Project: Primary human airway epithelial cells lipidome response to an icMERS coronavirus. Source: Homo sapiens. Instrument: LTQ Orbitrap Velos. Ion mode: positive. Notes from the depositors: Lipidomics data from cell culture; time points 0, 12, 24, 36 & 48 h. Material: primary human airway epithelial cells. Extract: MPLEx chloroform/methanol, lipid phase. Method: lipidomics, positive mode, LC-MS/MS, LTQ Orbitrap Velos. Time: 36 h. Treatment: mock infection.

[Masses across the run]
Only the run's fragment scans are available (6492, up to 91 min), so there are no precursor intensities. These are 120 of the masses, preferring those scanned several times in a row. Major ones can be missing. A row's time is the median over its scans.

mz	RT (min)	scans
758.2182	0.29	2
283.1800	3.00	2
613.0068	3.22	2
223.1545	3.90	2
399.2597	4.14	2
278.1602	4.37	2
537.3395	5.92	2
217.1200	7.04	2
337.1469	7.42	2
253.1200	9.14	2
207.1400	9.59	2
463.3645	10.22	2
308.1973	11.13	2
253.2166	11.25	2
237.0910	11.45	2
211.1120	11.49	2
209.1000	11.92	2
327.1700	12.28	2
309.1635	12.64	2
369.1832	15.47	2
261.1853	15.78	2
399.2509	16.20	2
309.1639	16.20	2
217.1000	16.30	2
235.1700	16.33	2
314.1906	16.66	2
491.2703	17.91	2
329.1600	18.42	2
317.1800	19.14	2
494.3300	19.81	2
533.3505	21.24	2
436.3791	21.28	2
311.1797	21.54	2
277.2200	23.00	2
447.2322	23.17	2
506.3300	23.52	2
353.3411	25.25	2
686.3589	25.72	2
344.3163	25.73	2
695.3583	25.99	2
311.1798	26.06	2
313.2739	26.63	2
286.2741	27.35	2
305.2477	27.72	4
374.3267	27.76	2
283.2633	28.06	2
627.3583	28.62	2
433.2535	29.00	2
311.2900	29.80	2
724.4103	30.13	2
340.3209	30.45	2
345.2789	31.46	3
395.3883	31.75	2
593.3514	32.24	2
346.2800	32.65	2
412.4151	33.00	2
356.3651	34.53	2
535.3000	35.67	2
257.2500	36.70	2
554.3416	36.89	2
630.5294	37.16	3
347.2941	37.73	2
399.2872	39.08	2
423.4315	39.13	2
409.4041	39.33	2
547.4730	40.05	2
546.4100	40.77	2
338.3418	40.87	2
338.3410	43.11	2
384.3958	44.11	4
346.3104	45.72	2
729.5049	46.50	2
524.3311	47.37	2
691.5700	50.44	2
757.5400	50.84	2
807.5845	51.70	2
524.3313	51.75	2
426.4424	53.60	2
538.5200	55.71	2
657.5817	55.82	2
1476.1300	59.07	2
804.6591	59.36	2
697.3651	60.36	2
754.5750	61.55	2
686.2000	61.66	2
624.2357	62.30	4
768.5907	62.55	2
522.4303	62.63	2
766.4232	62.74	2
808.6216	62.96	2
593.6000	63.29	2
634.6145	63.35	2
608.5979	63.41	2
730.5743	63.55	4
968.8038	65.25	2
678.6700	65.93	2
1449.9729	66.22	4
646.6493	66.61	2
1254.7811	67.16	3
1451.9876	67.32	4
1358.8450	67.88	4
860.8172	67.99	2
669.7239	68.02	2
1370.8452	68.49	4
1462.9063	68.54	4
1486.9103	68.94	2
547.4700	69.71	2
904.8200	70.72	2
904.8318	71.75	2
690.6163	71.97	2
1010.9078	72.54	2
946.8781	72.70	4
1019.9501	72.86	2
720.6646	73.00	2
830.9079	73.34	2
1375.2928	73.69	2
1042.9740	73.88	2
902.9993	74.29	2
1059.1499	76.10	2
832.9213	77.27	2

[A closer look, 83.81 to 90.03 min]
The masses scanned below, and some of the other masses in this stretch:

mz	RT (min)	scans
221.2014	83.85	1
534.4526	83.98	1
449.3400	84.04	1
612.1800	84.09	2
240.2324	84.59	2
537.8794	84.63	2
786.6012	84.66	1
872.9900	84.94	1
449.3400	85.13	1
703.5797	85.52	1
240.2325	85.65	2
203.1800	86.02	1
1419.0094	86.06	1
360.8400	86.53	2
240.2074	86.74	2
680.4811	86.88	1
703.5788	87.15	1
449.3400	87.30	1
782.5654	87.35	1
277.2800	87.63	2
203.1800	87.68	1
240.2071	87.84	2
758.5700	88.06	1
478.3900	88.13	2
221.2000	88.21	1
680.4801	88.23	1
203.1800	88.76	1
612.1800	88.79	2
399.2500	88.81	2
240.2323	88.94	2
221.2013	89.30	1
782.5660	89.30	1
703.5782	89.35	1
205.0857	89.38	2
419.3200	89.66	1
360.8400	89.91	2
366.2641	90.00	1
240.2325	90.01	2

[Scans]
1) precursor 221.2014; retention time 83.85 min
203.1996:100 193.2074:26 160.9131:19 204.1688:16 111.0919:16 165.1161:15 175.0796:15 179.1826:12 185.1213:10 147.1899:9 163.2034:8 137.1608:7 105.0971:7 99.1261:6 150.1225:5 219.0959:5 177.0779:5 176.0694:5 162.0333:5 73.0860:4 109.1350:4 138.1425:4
Mass differences fit CO to 193.2074. Small ions: 111.0919 C6H11N2+.

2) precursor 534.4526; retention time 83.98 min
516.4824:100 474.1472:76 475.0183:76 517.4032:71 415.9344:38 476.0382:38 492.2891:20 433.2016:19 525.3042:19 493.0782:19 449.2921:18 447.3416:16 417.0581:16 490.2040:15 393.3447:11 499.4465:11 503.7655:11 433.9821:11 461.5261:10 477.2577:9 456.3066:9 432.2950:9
Ion formula probably C33H60NO4+. A better scan would help confirm this.

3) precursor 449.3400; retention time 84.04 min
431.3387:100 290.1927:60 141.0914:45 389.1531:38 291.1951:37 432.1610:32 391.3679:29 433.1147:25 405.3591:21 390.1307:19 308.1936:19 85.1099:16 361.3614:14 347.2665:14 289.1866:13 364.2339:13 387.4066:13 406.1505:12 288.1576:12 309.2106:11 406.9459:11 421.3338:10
Small ions: 141.0914 C8H13O2+.

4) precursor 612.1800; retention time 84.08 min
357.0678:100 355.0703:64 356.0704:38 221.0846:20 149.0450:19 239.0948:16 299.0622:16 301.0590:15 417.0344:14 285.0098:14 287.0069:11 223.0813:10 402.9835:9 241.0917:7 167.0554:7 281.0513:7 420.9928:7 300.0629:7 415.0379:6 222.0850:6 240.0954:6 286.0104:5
Reads as siloxane background ion. A better scan would help confirm this.

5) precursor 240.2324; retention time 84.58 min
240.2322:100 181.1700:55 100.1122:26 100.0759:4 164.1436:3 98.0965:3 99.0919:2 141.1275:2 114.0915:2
Ion formula probably C15H30NO+.

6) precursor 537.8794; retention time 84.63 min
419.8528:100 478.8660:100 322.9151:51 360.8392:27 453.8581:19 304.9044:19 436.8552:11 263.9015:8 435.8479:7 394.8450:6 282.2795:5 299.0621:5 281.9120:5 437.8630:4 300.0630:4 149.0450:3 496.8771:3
Reads as inorganic or metal-containing ion.

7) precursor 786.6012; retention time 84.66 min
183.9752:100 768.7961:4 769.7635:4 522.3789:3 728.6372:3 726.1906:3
Ion formula probably C44H85NO8P+.

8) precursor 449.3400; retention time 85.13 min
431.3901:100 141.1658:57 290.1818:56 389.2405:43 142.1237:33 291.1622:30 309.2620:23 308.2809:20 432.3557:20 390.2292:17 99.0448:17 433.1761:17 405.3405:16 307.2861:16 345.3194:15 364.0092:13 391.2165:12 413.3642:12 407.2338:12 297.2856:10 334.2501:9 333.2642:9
Mass differences fit HCl to 413.3642. Small ions: 99.0448 C5H7O2+.

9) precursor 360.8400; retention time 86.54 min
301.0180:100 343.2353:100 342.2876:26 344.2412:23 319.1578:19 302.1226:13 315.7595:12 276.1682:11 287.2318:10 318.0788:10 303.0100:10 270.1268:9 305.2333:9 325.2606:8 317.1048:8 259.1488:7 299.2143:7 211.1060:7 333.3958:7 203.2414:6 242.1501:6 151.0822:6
Reads as inorganic or metal-containing ion. A better scan would help confirm this.

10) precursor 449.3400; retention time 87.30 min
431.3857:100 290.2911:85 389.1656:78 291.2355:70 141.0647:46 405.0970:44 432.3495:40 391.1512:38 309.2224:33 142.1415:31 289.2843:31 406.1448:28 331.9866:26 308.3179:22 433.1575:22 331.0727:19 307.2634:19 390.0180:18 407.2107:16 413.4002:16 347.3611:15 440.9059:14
Unassigned.

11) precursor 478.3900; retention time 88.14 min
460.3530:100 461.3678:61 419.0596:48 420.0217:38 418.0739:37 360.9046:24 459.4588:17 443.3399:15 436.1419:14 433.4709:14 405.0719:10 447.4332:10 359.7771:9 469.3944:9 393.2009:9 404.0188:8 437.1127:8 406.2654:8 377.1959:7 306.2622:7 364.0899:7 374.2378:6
Ion formula probably C29H52NO4+. Some main peaks are unassigned, so the spectrum may be mixed.

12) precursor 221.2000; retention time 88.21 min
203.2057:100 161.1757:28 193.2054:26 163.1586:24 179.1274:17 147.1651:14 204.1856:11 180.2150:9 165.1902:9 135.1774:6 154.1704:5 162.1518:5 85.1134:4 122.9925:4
Mass differences fit CO to 193.2054.

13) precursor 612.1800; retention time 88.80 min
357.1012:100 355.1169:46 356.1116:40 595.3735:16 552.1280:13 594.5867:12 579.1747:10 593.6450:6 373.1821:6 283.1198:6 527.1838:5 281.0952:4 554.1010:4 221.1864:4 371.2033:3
[M+H]+ of C25H33N5O9S2; a weak lead is CCOC(=O)N1CCc2c(sc(NC(=O)c3ccc(S(=O)(=O)N(CCOC)CCOC)cc3)c2C(=O)NC(N)=O)C1 or something close to it. A better scan would help confirm this.
Peaks: m/z 554.1010 C21H24N5O9S2+ loss of C4H10

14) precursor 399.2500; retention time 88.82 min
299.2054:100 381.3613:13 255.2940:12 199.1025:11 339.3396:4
Composition C18H40O7P+; not identified further. A better scan would help confirm this.

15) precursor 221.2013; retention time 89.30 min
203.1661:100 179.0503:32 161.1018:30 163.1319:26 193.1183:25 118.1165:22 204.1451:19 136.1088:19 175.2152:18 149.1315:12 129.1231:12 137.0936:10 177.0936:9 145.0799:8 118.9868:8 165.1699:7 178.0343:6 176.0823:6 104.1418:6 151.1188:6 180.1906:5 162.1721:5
Ion formula probably C14H25N2+. Some main peaks are unassigned, so the spectrum may be mixed.

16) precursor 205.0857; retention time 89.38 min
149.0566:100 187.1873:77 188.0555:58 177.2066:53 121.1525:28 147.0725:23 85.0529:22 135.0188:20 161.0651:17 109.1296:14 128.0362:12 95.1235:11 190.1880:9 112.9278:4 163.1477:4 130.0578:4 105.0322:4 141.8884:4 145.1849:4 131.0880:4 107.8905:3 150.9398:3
Ion formula probably C12H13O3+. A better scan would help confirm this. Some main peaks are unassigned, so the spectrum may be mixed.

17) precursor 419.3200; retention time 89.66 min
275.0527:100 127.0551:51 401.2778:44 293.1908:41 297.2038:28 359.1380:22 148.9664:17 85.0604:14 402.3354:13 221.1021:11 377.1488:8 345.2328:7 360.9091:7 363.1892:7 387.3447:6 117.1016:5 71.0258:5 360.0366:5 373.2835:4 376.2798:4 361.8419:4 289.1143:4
Small ions: 127.0551 C10H7+, 117.1016 C5H13N2O+.

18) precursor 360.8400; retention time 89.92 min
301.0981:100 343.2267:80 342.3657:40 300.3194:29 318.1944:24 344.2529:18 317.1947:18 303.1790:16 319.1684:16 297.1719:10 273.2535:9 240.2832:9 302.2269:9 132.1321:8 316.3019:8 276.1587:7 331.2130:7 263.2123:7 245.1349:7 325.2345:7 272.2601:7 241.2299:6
Reads as inorganic or metal-containing ion. A better scan would help confirm this.

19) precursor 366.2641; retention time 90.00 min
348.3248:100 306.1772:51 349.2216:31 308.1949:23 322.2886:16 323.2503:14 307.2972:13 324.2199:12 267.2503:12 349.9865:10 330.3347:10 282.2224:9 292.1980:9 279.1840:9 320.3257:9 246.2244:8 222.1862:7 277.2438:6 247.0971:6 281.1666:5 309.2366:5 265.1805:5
Ion formula probably C21H36NO4+. Some main peaks are unassigned, so the spectrum may be mixed.

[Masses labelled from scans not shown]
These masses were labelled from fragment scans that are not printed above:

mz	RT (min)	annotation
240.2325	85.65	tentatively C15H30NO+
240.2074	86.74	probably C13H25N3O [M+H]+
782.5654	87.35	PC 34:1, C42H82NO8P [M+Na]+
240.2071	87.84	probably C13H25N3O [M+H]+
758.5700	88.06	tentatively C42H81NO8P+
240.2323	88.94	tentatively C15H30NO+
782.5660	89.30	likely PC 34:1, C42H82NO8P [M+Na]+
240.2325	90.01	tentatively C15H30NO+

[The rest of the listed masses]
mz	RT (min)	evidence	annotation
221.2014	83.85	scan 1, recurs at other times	unknown (perhaps background, or a peak's tail)
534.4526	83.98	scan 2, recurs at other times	tentatively C33H60NO4+ (perhaps background, or a peak's tail)
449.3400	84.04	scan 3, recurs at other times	unknown (perhaps background, or a peak's tail)
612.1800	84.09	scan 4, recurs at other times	probably a siloxane background ion (perhaps background, or a peak's tail)
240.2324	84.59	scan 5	tentatively C15H30NO+
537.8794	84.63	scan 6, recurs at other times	probably an inorganic or metal-containing ion (perhaps background, or a peak's tail)
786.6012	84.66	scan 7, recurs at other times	tentatively C44H85NO8P+ (perhaps background, or a peak's tail)
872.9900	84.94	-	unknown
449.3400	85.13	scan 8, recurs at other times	unknown (perhaps background, or a peak's tail)
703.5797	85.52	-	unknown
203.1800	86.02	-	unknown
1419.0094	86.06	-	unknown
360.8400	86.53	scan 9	probably an inorganic or metal-containing ion
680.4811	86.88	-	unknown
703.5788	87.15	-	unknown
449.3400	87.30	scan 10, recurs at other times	unknown (perhaps background, or a peak's tail)
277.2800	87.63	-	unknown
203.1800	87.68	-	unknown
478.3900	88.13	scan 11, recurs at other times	tentatively C29H52NO4+ (the spectrum may be mixed) (perhaps background, or a peak's tail)
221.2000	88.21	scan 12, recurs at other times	unknown (perhaps background, or a peak's tail)
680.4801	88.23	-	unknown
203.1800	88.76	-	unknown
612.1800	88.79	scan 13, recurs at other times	tentatively CCOC(=O)N1CCc2c(sc(NC(=O)c3ccc(S(=O)(=O)N(CCOC)CCOC)cc3)c2C(=O)NC(N)=O)C1 or an isomer, C25H33N5O9S2 [M+H]+ (perhaps background, or a peak's tail)
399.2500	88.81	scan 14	probably C18H40O7P+
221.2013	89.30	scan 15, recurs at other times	tentatively C14H25N2+ (the spectrum may be mixed) (perhaps background, or a peak's tail)
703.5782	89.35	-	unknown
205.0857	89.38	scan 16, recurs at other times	tentatively C12H13O3+ (the spectrum may be mixed) (perhaps background, or a peak's tail)
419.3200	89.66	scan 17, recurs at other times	unknown (perhaps background, or a peak's tail)
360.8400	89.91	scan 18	probably an inorganic or metal-containing ion
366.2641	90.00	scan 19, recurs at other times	tentatively C21H36NO4+ (the spectrum may be mixed) (perhaps background, or a peak's tail)